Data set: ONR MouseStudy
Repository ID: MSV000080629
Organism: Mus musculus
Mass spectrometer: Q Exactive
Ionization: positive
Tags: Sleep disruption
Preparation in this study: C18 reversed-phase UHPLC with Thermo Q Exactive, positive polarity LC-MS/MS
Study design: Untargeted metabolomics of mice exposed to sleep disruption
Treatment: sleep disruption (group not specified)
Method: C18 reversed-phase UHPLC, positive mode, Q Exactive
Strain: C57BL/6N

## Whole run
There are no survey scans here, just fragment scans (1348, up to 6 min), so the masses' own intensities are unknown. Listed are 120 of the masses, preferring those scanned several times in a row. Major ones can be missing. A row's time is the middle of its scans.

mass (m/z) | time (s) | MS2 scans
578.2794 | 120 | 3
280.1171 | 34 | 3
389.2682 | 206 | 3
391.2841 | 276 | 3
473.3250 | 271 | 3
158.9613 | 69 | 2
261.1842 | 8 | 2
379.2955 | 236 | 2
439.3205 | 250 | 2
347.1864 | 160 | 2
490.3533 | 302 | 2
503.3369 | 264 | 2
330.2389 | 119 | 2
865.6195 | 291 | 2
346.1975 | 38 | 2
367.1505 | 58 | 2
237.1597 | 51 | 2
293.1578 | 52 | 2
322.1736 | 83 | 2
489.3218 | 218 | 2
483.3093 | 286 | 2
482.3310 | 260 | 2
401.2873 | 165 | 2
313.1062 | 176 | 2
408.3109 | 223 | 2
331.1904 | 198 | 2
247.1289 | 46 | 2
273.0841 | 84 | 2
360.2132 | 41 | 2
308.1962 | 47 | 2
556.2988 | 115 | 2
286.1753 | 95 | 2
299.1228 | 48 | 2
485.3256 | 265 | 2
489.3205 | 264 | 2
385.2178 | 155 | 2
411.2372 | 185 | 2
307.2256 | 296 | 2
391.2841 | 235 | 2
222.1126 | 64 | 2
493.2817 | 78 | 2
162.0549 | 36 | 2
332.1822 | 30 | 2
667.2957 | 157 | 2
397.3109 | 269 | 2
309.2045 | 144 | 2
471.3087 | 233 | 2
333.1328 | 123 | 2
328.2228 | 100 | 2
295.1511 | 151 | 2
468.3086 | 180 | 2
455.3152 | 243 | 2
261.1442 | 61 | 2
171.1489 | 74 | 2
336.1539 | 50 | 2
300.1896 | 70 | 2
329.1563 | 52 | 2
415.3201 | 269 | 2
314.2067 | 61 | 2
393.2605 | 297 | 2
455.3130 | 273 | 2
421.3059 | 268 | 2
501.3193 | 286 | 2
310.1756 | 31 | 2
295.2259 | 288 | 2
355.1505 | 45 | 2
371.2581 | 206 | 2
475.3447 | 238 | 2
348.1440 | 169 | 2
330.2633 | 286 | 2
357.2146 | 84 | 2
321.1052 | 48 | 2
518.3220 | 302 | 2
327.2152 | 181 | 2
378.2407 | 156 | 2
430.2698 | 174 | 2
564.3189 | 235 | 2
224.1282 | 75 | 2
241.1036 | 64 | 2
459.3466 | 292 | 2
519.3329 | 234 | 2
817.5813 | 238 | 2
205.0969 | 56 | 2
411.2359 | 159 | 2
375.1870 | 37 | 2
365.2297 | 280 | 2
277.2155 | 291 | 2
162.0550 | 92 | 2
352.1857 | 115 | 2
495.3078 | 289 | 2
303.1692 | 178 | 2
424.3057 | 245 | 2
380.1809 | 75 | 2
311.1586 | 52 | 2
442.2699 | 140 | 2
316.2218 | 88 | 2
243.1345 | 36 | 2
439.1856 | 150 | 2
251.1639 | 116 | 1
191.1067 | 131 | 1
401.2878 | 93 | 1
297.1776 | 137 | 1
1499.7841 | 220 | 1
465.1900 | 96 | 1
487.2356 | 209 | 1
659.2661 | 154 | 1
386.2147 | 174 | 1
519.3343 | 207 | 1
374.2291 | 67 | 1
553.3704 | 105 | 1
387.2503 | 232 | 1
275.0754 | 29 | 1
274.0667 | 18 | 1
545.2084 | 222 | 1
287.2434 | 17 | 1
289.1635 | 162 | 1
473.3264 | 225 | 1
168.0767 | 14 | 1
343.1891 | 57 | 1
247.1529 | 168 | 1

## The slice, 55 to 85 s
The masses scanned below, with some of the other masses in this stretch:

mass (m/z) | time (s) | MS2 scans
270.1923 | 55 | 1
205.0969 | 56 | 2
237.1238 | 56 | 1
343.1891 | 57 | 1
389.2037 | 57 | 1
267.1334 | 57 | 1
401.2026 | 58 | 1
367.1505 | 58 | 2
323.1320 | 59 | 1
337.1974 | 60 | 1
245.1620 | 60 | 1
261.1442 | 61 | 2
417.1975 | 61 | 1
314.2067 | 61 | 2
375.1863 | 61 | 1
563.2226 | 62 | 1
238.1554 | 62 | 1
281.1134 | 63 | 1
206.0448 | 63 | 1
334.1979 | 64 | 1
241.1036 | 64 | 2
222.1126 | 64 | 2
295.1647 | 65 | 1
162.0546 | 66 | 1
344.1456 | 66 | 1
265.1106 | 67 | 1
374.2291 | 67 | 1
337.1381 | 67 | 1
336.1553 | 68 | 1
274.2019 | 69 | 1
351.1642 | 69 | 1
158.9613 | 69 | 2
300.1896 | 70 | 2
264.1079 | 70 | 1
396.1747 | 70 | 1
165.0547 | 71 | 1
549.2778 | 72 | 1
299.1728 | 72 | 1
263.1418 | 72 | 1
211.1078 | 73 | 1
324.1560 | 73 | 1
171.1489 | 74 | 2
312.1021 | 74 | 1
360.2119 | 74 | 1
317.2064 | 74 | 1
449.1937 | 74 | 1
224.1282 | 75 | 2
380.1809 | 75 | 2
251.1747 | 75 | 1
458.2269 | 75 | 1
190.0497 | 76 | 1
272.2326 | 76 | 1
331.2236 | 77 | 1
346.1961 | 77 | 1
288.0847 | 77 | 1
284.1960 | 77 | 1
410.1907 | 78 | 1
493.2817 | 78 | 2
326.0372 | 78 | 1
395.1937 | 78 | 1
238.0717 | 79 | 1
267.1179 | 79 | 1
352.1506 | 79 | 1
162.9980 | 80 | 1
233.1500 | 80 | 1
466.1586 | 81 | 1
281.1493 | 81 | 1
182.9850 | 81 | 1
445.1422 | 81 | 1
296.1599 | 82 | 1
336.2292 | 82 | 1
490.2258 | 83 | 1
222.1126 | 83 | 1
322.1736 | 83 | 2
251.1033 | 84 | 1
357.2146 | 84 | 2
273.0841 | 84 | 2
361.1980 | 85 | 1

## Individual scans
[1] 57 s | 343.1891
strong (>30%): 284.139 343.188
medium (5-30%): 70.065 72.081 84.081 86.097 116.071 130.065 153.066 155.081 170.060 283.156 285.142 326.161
Likely formula C17H22N6O2 ([M+H]+, ion C17H23N6O2+).
Peak assignments: m/z 70.065 C4H8N+; m/z 72.081 C4H10N+; m/z 84.081 C5H10N+; m/z 86.097 C5H12N+; m/z 116.071 C5H10NO2+; m/z 130.065 C9H8N+; m/z 153.066 C7H9N2O2+ (C10H14N4 lost); m/z 155.081 C7H11N2O2+ (C10H12N4 lost); m/z 170.060 C11H8NO+ (C6H15N5O lost); m/z 283.156 C16H19N4O+ (CH4N2O lost); m/z 284.139 C16H18N3O2+ (CH5N3 lost); m/z 326.161 C17H20N5O2+ (NH3 lost); m/z 343.188 C17H23N6O2+ (precursor)
Candidates for C17H22N6O2 [M+H]+, with the chance of each: 0.50 NC(N)=NCCCC1NC(=O)C(Cc2c[nH]c3ccccc23)NC1=O; 0.50 other

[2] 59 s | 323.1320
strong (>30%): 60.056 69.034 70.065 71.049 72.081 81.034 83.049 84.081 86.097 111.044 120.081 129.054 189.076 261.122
By mass alone: 120.081 C8H10N+, 86.097 C5H12N+, 84.081 C5H10N+, 83.049 C5H7O+, 72.081 C4H10N+, 71.049 C4H7O+, 70.065 C4H8N+, 69.034 C4H5O+. No confident formula. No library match.

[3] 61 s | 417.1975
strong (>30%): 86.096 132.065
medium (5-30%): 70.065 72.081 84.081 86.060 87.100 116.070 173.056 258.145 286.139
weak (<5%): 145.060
Likely formula C17H28N4O8 ([M+H]+, ion C17H29N4O8+).
Peak assignments: m/z 70.065 C4H8N+; m/z 72.081 C4H10N+; m/z 84.081 C5H10N+; m/z 86.060 C4H8NO+; m/z 86.096 C5H12N+; m/z 116.070 C5H10NO2+; m/z 132.065 C5H10NO3+; m/z 145.060 C5H9N2O3+; m/z 173.056 C6H9N2O4+; m/z 258.145 C11H20N3O4+ (C6H9NO4 lost); m/z 286.139 C12H20N3O5+ (C5H9NO3 lost)
Candidates for C17H28N4O8 [M+H]+, with the chance of each: 0.15 CCC(C)C(NC(=O)C(CC(=O)O)NC(=O)CN)C(=O)N1CC(O)CC1C(=O)O (in silico); 0.04 CC(C)CC(NC(=O)C(CC(=O)O)NC(=O)CN)C(=O)N1CC(O)CC1C(=O)O (in silico); 0.81 other

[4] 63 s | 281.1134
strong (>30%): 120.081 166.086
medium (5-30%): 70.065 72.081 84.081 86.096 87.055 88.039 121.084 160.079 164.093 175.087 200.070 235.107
[M+H]+ of C13H16N2O5. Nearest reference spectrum Asp-Phe, NC(CC(=O)O)C(=O)NC(Cc1ccccc1)C(=O)O; the fit is partial, so an isomer is as likely.
Peak assignments: m/z 88.039 C3H6NO2+ (C10H11NO3 lost); m/z 120.081 C8H10N+ (C5H7NO5 lost); m/z 166.086 C9H12NO2+ (C4H5NO3 lost); m/z 175.087 C10H11N2O+ (C3H6O4 lost); m/z 200.070 C12H10NO2+; m/z 235.107 C12H15N2O3+ (CH2O2 lost)

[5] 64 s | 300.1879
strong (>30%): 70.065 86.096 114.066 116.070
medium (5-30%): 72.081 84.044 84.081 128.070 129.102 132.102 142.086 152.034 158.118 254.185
By mass alone: 158.118 C8H16NO2+, 116.070 C5H10NO2+, 86.096 C5H12N+, 84.081 C5H10N+, 84.044 C4H6NO+, 72.081 C4H10N+, 70.065 C4H8N+. No confident formula. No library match.

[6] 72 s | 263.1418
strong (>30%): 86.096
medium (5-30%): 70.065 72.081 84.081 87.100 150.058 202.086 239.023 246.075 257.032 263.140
Likely Leu-met, CSCCC(NC(=O)C(N)CC(C)C)C(=O)O or a close isomer (C11H22N2O3S, [M+H]+). Class: Carboxylic acids and derivatives.
Peak assignments: m/z 70.065 C4H8N+ (C7H15NO3S lost); m/z 72.081 C4H10N+ (C7H13NO3S lost); m/z 84.081 C5H10N+ (C6H13NO3S lost); m/z 86.096 C5H12N+ (C6H11NO3S lost); m/z 150.058 C5H12NO2S+ (C6H11NO lost); m/z 263.140 C11H23N2O3S+ (precursor)
Candidates for C11H22N2O3S [M+H]+, with the chance of each: 0.18 Leu-met, CSCCC(NC(=O)C(N)CC(C)C)C(=O)O; 0.10 H-Ile-Met-OH, CCC(C)C(N)C(=O)NC(CCSC)C(=O)O; 0.72 other

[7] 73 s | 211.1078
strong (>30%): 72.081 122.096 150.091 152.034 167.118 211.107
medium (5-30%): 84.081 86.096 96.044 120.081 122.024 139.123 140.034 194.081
Likely formula C10H14N2O3 ([M+H]+, ion C10H15N2O3+).
Peak assignments: m/z 72.081 C4H10N+ (C6H5NO3 lost); m/z 84.081 C5H10N+ (C5H5NO3 lost); m/z 86.096 C5H12N+ (C5H3NO3 lost); m/z 96.044 C5H6NO+ (C5H9NO2 lost); m/z 120.081 C8H10N+ (C2H5NO3 lost); m/z 122.024 C6H4NO2+ (C4H11NO lost); m/z 122.096 C8H12N+ (C2H3NO3 lost); m/z 139.123 C8H15N2+ (C2O3 lost); m/z 140.034 C6H6NO3+ (C4H9N lost); m/z 150.091 C9H12NO+ (CH3NO2 lost); m/z 152.034 C7H6NO3+ (C3H9N lost); m/z 167.118 C9H15N2O+ (CO2 lost); m/z 194.081 C10H12NO3+ (NH3 lost); m/z 211.107 C10H15N2O3+ (precursor)
Candidates for C10H14N2O3 [M+H]+, with the chance of each: 0.12 NCCCCn1c(C=O)ccc1C(=O)O (in silico); 0.88 other

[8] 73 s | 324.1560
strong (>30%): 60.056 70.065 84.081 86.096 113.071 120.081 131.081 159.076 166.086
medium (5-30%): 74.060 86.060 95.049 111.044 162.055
Likely Ala-Ser-Phe, CC(N)C(=O)NC(CO)C(=O)NC(Cc1ccccc1)C(=O)O or a close isomer (C15H21N3O5, [M+H]+). Class: Polypeptides.
Peak assignments: m/z 70.065 C4H8N+; m/z 74.060 C3H8NO+; m/z 84.081 C5H10N+; m/z 86.060 C4H8NO+; m/z 86.096 C5H12N+; m/z 95.049 C6H7O+; m/z 111.044 C6H7O2+; m/z 113.071 C5H9N2O+; m/z 120.081 C8H10N+; m/z 131.081 C5H11N2O2+ (C10H11NO3 lost); m/z 159.076 C6H11N2O3+ (C9H11NO2 lost); m/z 162.055 C9H8NO2+ (C6H14N2O3 lost); m/z 166.086 C9H12NO2+ (C6H10N2O3 lost)

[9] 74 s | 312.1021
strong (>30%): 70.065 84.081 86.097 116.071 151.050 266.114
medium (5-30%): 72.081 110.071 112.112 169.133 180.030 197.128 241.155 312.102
Best ion formula, uncertain: C13H18N3O4S+.
Peak assignments: m/z 70.065 C4H8N+; m/z 72.081 C4H10N+; m/z 84.081 C5H10N+; m/z 86.097 C5H12N+; m/z 110.071 C5H8N3+; m/z 112.112 C7H14N+ (C6H4N2O4S lost); m/z 116.071 C5H10NO2+ (C8H8N2O2S lost); m/z 151.050 C7H7N2O2+ (C6H11NO2S lost); m/z 180.030 C8H6NO4+ (C5H12N2S lost); m/z 197.128 C10H17N2O2+ (C3HNO2S lost); m/z 266.114 C12H16N3O4+ (CH2S lost); m/z 312.102 C13H18N3O4S+ (precursor)

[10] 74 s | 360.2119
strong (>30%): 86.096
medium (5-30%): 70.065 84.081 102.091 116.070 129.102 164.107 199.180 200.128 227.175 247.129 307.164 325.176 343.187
[M+H]+ of C16H29N3O6; a weak lead is Leu-Ile-Asp, CCC(C)C(NC(=O)C(N)CC(C)C)C(=O)NC(CC(=O)O)C(=O)O or something close to it.
Peak assignments: m/z 70.065 C4H8N+; m/z 84.081 C5H10N+; m/z 86.096 C5H12N+; m/z 102.091 C5H12NO+; m/z 116.070 C5H10NO2+; m/z 129.102 C6H13N2O+; m/z 164.107 C10H14NO+ (C6H16N2O5 lost); m/z 199.180 C11H23N2O+ (C5H7NO5 lost); m/z 200.128 C10H18NO3+ (C6H12N2O3 lost); m/z 227.175 C12H23N2O2+ (C4H7NO4 lost); m/z 247.129 C10H19N2O5+ (C6H11NO lost); m/z 307.164 C16H23N2O4+ (2 H2O + NH3 lost); m/z 325.176 C16H25N2O5+ (H2O + NH3 lost); m/z 343.187 C16H27N2O6+ (NH3 lost)

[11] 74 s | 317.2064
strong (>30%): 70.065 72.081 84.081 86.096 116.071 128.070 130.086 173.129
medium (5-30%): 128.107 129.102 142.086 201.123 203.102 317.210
Ranked ion formulas (unconfirmed): C15H29N2O5+, score 0.83. The first would be C15H28N2O5 as [M+H]+. If C15H29N2O5+: assigned product ions: 203.102 C8H15N2O4+, 201.123 C9H17N2O3+, 173.129 C8H17N2O2+, 142.086 C7H12NO2+, 130.086 C6H12NO2+, 129.102 C6H13N2O+, 128.107 C7H14NO+, 128.070 C6H10NO2+, 116.071 C5H10NO2+, 86.096 C5H12N+, 84.081 C5H10N+, 72.081 C4H10N+, 70.065 C4H8N+. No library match.

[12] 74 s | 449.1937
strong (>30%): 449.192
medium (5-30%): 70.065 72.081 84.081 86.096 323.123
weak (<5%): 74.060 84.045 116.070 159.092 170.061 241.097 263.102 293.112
By mass alone: 159.092 C10H11N2+, 116.070 C5H10NO2+, 86.096 C5H12N+, 84.081 C5H10N+, 84.045 C4H6NO+, 74.060 C3H8NO+, 72.081 C4H10N+, 70.065 C4H8N+. No confident formula. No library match.

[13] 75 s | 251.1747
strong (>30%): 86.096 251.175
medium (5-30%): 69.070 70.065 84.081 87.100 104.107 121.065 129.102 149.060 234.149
Likely formula C14H22N2O2 ([M+H]+, ion C14H23N2O2+).
Peak assignments: m/z 69.070 C5H9+ (C9H14N2O2 lost); m/z 70.065 C4H8N+ (C10H15NO2 lost); m/z 84.081 C5H10N+ (C9H13NO2 lost); m/z 86.096 C5H12N+ (C9H11NO2 lost); m/z 104.107 C5H14NO+ (C9H9NO lost); m/z 121.065 C8H9O+ (C6H14N2O lost); m/z 129.102 C6H13N2O+ (C8H10O lost); m/z 149.060 C9H9O2+ (C5H14N2 lost); m/z 234.149 C14H20NO2+ (NH3 lost); m/z 251.175 C14H23N2O2+ (precursor)
Candidates for C14H22N2O2 [M+H]+, with the chance of each: 0.06 NCCCCCNC(=O)CCc1ccccc1O (in silico); 0.05 NCCCCCNC(=O)CCc1ccc(O)cc1 (in silico); 0.89 other

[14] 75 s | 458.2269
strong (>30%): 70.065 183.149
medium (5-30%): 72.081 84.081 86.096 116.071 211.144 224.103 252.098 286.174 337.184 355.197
Likely formula C19H31N5O8 ([M+H]+, ion C19H32N5O8+). Class: Polypeptides.
Peak assignments: m/z 70.065 C4H8N+; m/z 72.081 C4H10N+; m/z 84.081 C5H10N+; m/z 86.096 C5H12N+; m/z 116.071 C5H10NO2+; m/z 183.149 C10H19N2O+; m/z 211.144 C11H19N2O2+; m/z 224.103 C10H14N3O3+; m/z 252.098 C11H14N3O4+; m/z 337.184 C15H29O8+ (C4H3N5 lost); m/z 355.197 C16H27N4O5+ (C3H5NO3 lost)

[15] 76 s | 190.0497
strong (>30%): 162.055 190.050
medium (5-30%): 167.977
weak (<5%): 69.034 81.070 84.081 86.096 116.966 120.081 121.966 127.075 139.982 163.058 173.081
[M+H]+ of C10H7NO3; best candidate, uncertain: Kynurenic acid, O=C(O)c1cc(=O)c2ccccc2[nH]1.
Peak assignments: m/z 69.034 C4H5O+ (C6H3NO2 lost); m/z 162.055 C9H8NO2+ (CO lost); m/z 190.050 C10H8NO3+ (precursor)
Candidates for C10H7NO3 [M+H]+, with the chance of each: 0.59 Kynurenic acid, O=C(O)c1cc(=O)c2ccccc2[nH]1; 0.41 other

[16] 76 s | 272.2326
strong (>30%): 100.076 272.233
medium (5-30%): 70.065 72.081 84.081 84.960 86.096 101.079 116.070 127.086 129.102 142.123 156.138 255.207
Likely formula C14H29N3O2 ([M+H]+, ion C14H30N3O2+).
Peak assignments: m/z 70.065 C4H8N+; m/z 72.081 C4H10N+; m/z 84.081 C5H10N+ (C9H20N2O2 lost); m/z 86.096 C5H12N+ (C9H18N2O2 lost); m/z 100.076 C5H10NO+ (C9H20N2O lost); m/z 116.070 C5H10NO2+ (C9H20N2 lost); m/z 127.086 C6H11N2O+ (C8H19NO lost); m/z 129.102 C6H13N2O+ (C8H17NO lost); m/z 142.123 C8H16NO+ (C6H14N2O lost); m/z 156.138 C9H18NO+ (C5H12N2O lost); m/z 255.207 C14H27N2O2+ (NH3 lost); m/z 272.233 C14H30N3O2+ (precursor)

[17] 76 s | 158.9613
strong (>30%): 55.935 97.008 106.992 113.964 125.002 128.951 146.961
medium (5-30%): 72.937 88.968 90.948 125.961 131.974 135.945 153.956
Reads as salt cluster ion.

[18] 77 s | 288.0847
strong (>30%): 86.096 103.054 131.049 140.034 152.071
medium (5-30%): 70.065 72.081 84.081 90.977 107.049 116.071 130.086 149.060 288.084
Likely formula C15H13NO5 ([M+H]+, ion C15H14NO5+).
Peak assignments: m/z 70.065 C4H8N+; m/z 103.054 C8H7+ (C7H7NO5 lost); m/z 107.049 C7H7O+ (C8H7NO4 lost); m/z 131.049 C9H7O+ (C6H7NO4 lost); m/z 140.034 C6H6NO3+ (C9H8O2 lost); m/z 149.060 C9H9O2+ (C6H5NO3 lost); m/z 152.071 C8H10NO2+ (C7H4O3 lost); m/z 288.084 C15H14NO5+ (precursor)
Candidates for C15H13NO5 [M+H]+, with the chance of each: 0.17 O=C(OC(Cc1ccccc1)C(=O)O)c1cccnc1O (in silico); 0.83 other

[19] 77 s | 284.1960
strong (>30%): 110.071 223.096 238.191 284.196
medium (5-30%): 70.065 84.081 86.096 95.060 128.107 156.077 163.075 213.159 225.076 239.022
Likely formula C14H25N3O3 ([M+H]+, ion C14H26N3O3+).
Peak assignments: m/z 70.065 C4H8N+; m/z 84.081 C5H10N+; m/z 86.096 C5H12N+ (C9H14N2O3 lost); m/z 95.060 C5H7N2+ (C9H19NO3 lost); m/z 110.071 C5H8N3+ (C9H18O3 lost); m/z 128.107 C7H14NO+ (C7H12N2O2 lost); m/z 156.077 C6H10N3O2+ (C8H16O lost); m/z 213.159 C11H21N2O2+ (C3H5NO lost); m/z 238.191 C13H24N3O+ (CH2O2 lost); m/z 284.196 C14H26N3O3+ (precursor)

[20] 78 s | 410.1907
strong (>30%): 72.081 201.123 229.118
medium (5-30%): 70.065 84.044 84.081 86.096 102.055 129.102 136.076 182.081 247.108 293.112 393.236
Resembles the [M+H]+ spectrum of Glu-Val-Phe (CC(C)C(NC(=O)C(N)CCC(=O)O)C(=O)NC(Cc1ccccc1)C(=O)O, m/z 394.1973); the precursor differs by +O. Likely C19H27N3O7, observed as [M+H]+. Treat the relationship as a lead only.
Peak assignments: m/z 70.065 C4H8N+; m/z 72.081 C4H10N+; m/z 84.044 C4H6NO+; m/z 84.081 C5H10N+; m/z 86.096 C5H12N+; m/z 102.055 C4H8NO2+; m/z 129.102 C6H13N2O+; m/z 136.076 C8H10NO+; m/z 182.081 C9H12NO3+; m/z 201.123 C9H17N2O3+; m/z 229.118 C10H17N2O4+ (C9H11NO3 lost)

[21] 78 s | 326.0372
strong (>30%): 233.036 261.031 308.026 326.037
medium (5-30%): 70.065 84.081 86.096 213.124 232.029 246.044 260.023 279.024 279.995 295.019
[M+H]+ of C11H11N5O3S2, probably Urothion, CSc1c(C(O)CO)sc2nc3nc(N)[nH]c(=O)c3nc12.
Peak assignments: m/z 70.065 C4H8N+; m/z 232.029 C9H6N5OS+ (C2H6O2S lost); m/z 246.044 C10H8N5OS+ (CH4O2S lost); m/z 260.023 C10H6N5O2S+; m/z 261.031 C10H7N5O2S+•; m/z 279.024 C10H9N5OS2+•; m/z 279.995 C9H6N5O2S2+ (C2H6O lost); m/z 295.019 C10H9N5O2S2+•; m/z 308.026 C11H10N5O2S2+ (H2O lost); m/z 326.037 C11H12N5O3S2+ (precursor)
Candidates for C11H11N5O3S2 [M+H]+, with the chance of each: 0.77 Urothion, CSc1c(C(O)CO)sc2nc3nc(N)[nH]c(=O)c3nc12; 0.23 other

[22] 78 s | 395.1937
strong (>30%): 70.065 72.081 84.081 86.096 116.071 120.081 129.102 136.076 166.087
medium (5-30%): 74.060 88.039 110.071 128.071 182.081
[M+H]+ of C18H26N4O6; a weak lead is Asn-Tyr-Val, CC(C)C(NC(=O)C(Cc1ccc(O)cc1)NC(=O)C(N)CC(N)=O)C(=O)O or something close to it. A better scan would help confirm this.
Peak assignments: m/z 70.065 C4H8N+; m/z 72.081 C4H10N+; m/z 74.060 C3H8NO+; m/z 84.081 C5H10N+; m/z 86.096 C5H12N+; m/z 88.039 C3H6NO2+; m/z 110.071 C5H8N3+; m/z 116.071 C5H10NO2+; m/z 120.081 C8H10N+; m/z 128.071 C6H10NO2+; m/z 129.102 C6H13N2O+; m/z 136.076 C8H10NO+; m/z 166.087 C9H12NO2+; m/z 182.081 C9H12NO3+

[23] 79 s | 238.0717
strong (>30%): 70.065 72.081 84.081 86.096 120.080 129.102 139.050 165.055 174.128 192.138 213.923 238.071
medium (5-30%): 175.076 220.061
Best ion formula, uncertain: C11H12NO5+.

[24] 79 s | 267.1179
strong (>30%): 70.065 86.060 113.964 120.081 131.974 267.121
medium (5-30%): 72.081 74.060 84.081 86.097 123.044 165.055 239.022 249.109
By mass alone: 120.081 C8H10N+, 86.097 C5H12N+, 86.060 C4H8NO+, 84.081 C5H10N+, 74.060 C3H8NO+, 72.081 C4H10N+, 70.065 C4H8N+. No confident formula. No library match.

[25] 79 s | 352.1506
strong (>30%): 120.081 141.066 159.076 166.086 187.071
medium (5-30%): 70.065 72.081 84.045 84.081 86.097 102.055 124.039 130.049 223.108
[M+H]+ of C16H21N3O6; a weak lead is Gly-Glu-Phe, NCC(=O)NC(CCC(=O)O)C(=O)NC(Cc1ccccc1)C(=O)O or something close to it. Class: Carboxylic acids and derivatives.
Peak assignments: m/z 70.065 C4H8N+; m/z 72.081 C4H10N+; m/z 84.045 C4H6NO+; m/z 84.081 C5H10N+; m/z 86.097 C5H12N+; m/z 102.055 C4H8NO2+; m/z 120.081 C8H10N+; m/z 124.039 C6H6NO2+; m/z 130.049 C5H8NO3+; m/z 141.066 C6H9N2O2+; m/z 159.076 C6H11N2O3+ (C10H11NO3 lost); m/z 166.086 C9H12NO2+ (C7H10N2O4 lost); m/z 187.071 C7H11N2O4+ (C9H11NO2 lost); m/z 223.108 C11H15N2O3+ (C5H7NO3 lost)

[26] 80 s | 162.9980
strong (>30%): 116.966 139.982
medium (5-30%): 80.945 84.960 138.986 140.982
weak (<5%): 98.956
Reads as inorganic or metal-containing ion.

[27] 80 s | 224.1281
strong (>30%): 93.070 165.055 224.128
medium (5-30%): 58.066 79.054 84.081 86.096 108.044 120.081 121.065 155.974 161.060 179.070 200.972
Best ion formula, uncertain: C12H18NO3+.
Peak assignments: m/z 58.066 C3H8N+ (C9H10O3 lost); m/z 79.054 C6H7+ (C6H11NO3 lost); m/z 84.081 C5H10N+ (C7H8O3 lost); m/z 86.096 C5H12N+ (C7H6O3 lost); m/z 93.070 C7H9+ (C5H9NO3 lost); m/z 108.044 C6H6NO+ (C6H12O2 lost); m/z 120.081 C8H10N+ (C4H8O3 lost); m/z 121.065 C8H9O+ (C4H9NO2 lost); m/z 161.060 C10H9O2+; m/z 165.055 C9H9O3+ (C3H9N lost); m/z 179.070 C10H11O3+ (C2H7N lost); m/z 224.128 C12H18NO3+ (precursor)

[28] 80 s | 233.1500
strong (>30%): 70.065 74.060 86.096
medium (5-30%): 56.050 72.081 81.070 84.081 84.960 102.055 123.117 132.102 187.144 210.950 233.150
Likely formula C10H20N2O4 ([M+H]+, ion C10H21N2O4+). Class: Carboxylic acids and derivatives.
Peak assignments: m/z 56.050 C3H6N+ (C7H15NO4 lost); m/z 70.065 C4H8N+ (C6H13NO4 lost); m/z 72.081 C4H10N+ (C6H11NO4 lost); m/z 74.060 C3H8NO+ (C7H13NO3 lost); m/z 81.070 C6H9+ (C4H12N2O4 lost); m/z 84.081 C5H10N+ (C5H11NO4 lost); m/z 86.096 C5H12N+ (C5H9NO4 lost); m/z 102.055 C4H8NO2+ (C6H13NO2 lost); m/z 123.117 C9H15+ (CH6N2O4 lost); m/z 132.102 C6H14NO2+ (C4H7NO2 lost); m/z 187.144 C9H19N2O2+ (CH2O2 lost); m/z 233.150 C10H21N2O4+ (precursor)
Candidates for C10H20N2O4 [M+H]+, with the chance of each: 0.07 Threonylleucine, CC(C)CC(NC(=O)C(N)C(C)O)C(=O)O; 0.06 Thr-Ile, CCC(C)C(NC(=O)C(N)C(C)O)C(=O)O; 0.87 other

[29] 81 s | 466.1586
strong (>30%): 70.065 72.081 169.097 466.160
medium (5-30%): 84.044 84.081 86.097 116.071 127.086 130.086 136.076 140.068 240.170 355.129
By mass alone: 136.076 C8H10NO+, 116.071 C5H10NO2+, 86.097 C5H12N+, 84.081 C5H10N+, 84.044 C4H6NO+, 72.081 C4H10N+, 70.065 C4H8N+. No confident formula. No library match.

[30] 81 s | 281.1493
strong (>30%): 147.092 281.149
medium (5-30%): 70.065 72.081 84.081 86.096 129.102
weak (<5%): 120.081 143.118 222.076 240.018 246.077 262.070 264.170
Likely formula C14H20N2O4 ([M+H]+, ion C14H21N2O4+).
Peak assignments: m/z 70.065 C4H8N+; m/z 72.081 C4H10N+; m/z 84.081 C5H10N+ (C9H11NO4 lost); m/z 86.096 C5H12N+ (C9H9NO4 lost); m/z 120.081 C8H10N+ (C6H11NO4 lost); m/z 129.102 C6H13N2O+ (C8H8O3 lost); m/z 143.118 C7H15N2O+ (C7H6O3 lost); m/z 147.092 C9H11N2+ (C5H10O4 lost); m/z 222.076 C11H12NO4+ (C3H9N lost); m/z 281.149 C14H21N2O4+ (precursor)

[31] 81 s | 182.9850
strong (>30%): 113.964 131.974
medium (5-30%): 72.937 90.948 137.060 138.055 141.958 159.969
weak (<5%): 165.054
Reads as inorganic or metal-containing ion.

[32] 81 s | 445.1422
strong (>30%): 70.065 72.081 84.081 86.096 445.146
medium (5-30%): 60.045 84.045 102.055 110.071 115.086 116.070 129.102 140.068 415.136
By mass alone: 116.070 C5H10NO2+, 115.086 C5H11N2O+, 102.055 C4H8NO2+, 86.096 C5H12N+, 84.081 C5H10N+, 84.045 C4H6NO+, 72.081 C4H10N+, 70.065 C4H8N+, 60.045 C2H6NO+. Ranked ion formulas (unconfirmed): C16H26N2NaO11+, score 0.23. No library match.

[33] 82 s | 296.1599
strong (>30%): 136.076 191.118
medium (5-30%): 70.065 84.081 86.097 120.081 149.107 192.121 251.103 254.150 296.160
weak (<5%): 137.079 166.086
Best ion formula, uncertain: C14H22N3O4+.
Peak assignments: m/z 70.065 C4H8N+; m/z 84.081 C5H10N+; m/z 86.097 C5H12N+; m/z 120.081 C8H10N+ (C6H12N2O4 lost); m/z 136.076 C8H10NO+ (C6H12N2O3 lost); m/z 149.107 C9H13N2+ (C5H9NO4 lost); m/z 166.086 C9H12NO2+ (C5H10N2O2 lost); m/z 191.118 C11H15N2O+ (C3H7NO3 lost); m/z 251.103 C12H15N2O4+ (C2H7N lost); m/z 254.150 C12H20N3O3+ (C2H2O lost); m/z 296.160 C14H22N3O4+ (precursor)
Candidates for C14H18N2O4 [M+NH4]+, with the chance of each: 0.15 2-(2-acetamidopropanoylamino)-3-phenylpropanoic acid, CC(=O)NC(C)C(=O)NC(Cc1ccccc1)C(=O)O; 0.85 other

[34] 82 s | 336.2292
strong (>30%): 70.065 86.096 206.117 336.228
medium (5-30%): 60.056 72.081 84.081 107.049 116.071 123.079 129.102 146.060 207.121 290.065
Likely formula C18H29N3O3 ([M+H]+, ion C18H30N3O3+).
Peak assignments: m/z 70.065 C4H8N+; m/z 72.081 C4H10N+; m/z 84.081 C5H10N+; m/z 86.096 C5H12N+; m/z 107.049 C7H7O+; m/z 116.071 C5H10NO2+; m/z 123.079 C6H9N3+•; m/z 129.102 C6H13N2O+; m/z 146.060 C9H8NO+ (C9H22N2O2 lost); m/z 206.117 C12H16NO2+ (C6H14N2O lost); m/z 336.228 C18H30N3O3+ (precursor)
Candidates for C18H29N3O3 [M+H]+, with the chance of each: 0.15 CC(=O)NCCCCNCCCNC(=O)CCc1ccc(O)cc1 (in silico); 0.03 CC(=O)NCCCNCCCCNC(=O)CCc1ccc(O)cc1 (in silico); 0.82 other

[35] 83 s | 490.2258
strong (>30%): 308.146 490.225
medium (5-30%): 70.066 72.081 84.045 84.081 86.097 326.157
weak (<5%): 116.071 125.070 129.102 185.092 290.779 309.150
Best ion formula, uncertain: C22H36NO11+. Class: Prenol lipids. A better scan would help confirm this.
Peak assignments: m/z 70.066 C4H8N+; m/z 72.081 C4H10N+; m/z 84.045 C4H6NO+; m/z 84.081 C5H10N+; m/z 86.097 C5H12N+; m/z 116.071 C5H10NO2+; m/z 490.225 C22H36NO11+ (precursor)
Candidates, with the chance of each: 0.12 C=CC1C(OC2OC(CO)C(O)C(O)C2O)OC=C(C(=O)OC)C1CC(=O)OCC[N+](C)(C)C as [M]+ (in silico); 0.11 C=C(C)CCOC(=O)CC1C(C(=O)OC)=COC(OC2OC(CO)C(O)C(O)C2O)C1=CC as [M+NH4]+; 0.77 other

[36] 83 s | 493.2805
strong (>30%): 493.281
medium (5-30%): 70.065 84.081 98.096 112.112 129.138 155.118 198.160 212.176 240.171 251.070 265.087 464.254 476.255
[M+H]+ of C28H36N4O4; a weak lead is O=C1C2c3cc(ccc3OC2c2ccc(O)cc2)C2CC(O)=NCCCN1CCCCNCCCN2 or something close to it. A better scan would help confirm this.
Peak assignments: m/z 70.065 C4H8N+; m/z 84.081 C5H10N+; m/z 98.096 C6H12N+; m/z 112.112 C7H14N+; m/z 129.138 C7H17N2+; m/z 155.118 C8H15N2O+; m/z 198.160 C10H20N3O+; m/z 212.176 C11H22N3O+; m/z 240.171 C12H22N3O2+; m/z 251.070 C16H11O3+; m/z 265.087 C17H13O3+; m/z 464.254 C27H34N3O4+ (CH3N lost); m/z 476.255 C28H34N3O4+ (NH3 lost); m/z 493.281 C28H37N4O4+ (precursor)
Candidates for C28H36N4O4 [M+H]+, with the chance of each: 0.30 O=C1C2c3cc(ccc3OC2c2ccc(O)cc2)C2CC(O)=NCCCN1CCCCNCCCN2; 0.07 O=C1CC2NCCCNCCCCN(CCCN1)C(=O)C=Cc1ccc(O)c(c1)Oc1ccc2cc1; 0.04 O=C1CC2NCCCNCCCCN(CCCN1)C(=O)C1c3c(cccc32)OC1c1ccc(O)cc1; 0.59 other

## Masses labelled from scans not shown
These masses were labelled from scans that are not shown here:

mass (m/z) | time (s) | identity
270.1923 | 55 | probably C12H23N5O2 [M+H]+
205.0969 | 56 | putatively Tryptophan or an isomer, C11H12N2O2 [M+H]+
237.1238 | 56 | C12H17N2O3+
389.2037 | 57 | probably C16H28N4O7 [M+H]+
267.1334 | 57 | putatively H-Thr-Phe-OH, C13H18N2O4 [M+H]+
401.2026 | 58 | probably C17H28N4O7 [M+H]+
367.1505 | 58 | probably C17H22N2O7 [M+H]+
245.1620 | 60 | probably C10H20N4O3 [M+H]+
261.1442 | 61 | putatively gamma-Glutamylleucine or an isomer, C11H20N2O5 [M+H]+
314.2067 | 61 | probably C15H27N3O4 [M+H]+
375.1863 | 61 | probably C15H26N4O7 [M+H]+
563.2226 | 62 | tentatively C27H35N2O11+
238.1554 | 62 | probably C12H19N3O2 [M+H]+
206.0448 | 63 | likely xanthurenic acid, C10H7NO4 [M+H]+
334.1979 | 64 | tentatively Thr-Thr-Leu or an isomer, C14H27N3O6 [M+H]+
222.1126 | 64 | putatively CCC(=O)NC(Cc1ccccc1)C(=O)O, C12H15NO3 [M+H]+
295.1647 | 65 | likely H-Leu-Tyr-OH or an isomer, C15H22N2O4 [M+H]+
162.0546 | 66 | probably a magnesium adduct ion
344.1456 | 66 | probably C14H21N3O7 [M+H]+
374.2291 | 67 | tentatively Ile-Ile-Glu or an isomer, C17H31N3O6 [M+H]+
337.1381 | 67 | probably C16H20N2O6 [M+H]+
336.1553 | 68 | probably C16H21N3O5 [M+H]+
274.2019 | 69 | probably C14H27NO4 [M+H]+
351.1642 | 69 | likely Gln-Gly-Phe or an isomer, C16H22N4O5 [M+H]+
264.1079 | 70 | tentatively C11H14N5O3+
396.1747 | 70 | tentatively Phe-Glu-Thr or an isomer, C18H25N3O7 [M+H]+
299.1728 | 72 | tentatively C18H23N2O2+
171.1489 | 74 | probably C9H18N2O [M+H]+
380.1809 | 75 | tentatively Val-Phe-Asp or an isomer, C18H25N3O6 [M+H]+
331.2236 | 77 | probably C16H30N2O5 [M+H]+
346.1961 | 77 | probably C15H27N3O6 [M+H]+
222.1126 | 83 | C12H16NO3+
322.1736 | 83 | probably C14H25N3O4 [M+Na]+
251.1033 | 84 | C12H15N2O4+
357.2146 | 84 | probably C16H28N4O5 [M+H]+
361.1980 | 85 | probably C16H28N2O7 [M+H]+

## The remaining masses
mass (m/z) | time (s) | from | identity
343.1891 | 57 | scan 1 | probably C17H22N6O2 [M+H]+
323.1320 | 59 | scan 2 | no label
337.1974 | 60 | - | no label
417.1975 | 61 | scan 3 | probably C17H28N4O8 [M+H]+
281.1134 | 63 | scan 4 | tentatively Asp-Phe or an isomer, C13H16N2O5 [M+H]+
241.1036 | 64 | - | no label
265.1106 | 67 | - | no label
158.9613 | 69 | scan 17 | probably a salt cluster ion
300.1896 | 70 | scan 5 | no label
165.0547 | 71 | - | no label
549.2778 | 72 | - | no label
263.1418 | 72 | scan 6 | likely Leu-met or an isomer, C11H22N2O3S [M+H]+
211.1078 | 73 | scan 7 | probably C10H14N2O3 [M+H]+
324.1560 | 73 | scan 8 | likely Ala-Ser-Phe or an isomer, C15H21N3O5 [M+H]+
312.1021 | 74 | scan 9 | tentatively C13H18N3O4S+
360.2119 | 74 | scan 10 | tentatively Leu-Ile-Asp or an isomer, C16H29N3O6 [M+H]+
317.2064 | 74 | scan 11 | no label
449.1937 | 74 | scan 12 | no label
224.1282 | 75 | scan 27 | tentatively C12H18NO3+
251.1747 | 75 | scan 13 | probably C14H22N2O2 [M+H]+
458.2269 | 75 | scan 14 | probably C19H31N5O8 [M+H]+
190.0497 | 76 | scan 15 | tentatively Kynurenic acid, C10H7NO3 [M+H]+
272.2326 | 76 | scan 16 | probably C14H29N3O2 [M+H]+
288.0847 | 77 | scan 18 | probably C15H13NO5 [M+H]+
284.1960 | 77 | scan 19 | probably C14H25N3O3 [M+H]+
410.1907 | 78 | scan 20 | probably C19H27N3O7 [M+H]+
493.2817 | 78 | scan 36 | tentatively O=C1C2c3cc(ccc3OC2c2ccc(O)cc2)C2CC(O)=NCCCN1CCCCNCCCN2 or an isomer, C28H36N4O4 [M+H]+
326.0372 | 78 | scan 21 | likely Urothion, C11H11N5O3S2 [M+H]+
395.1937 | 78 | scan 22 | tentatively Asn-Tyr-Val or an isomer, C18H26N4O6 [M+H]+
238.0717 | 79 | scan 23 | tentatively C11H12NO5+
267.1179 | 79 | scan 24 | no label
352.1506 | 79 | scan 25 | tentatively Gly-Glu-Phe or an isomer, C16H21N3O6 [M+H]+
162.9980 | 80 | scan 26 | probably an inorganic or metal-containing ion
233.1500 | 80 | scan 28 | probably C10H20N2O4 [M+H]+
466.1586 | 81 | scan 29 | no label
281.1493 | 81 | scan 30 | probably C14H20N2O4 [M+H]+
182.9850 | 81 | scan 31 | probably an inorganic or metal-containing ion
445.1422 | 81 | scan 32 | no label
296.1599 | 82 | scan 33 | tentatively C14H22N3O4+
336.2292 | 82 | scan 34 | probably C18H29N3O3 [M+H]+
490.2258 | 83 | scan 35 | tentatively C22H36NO11+
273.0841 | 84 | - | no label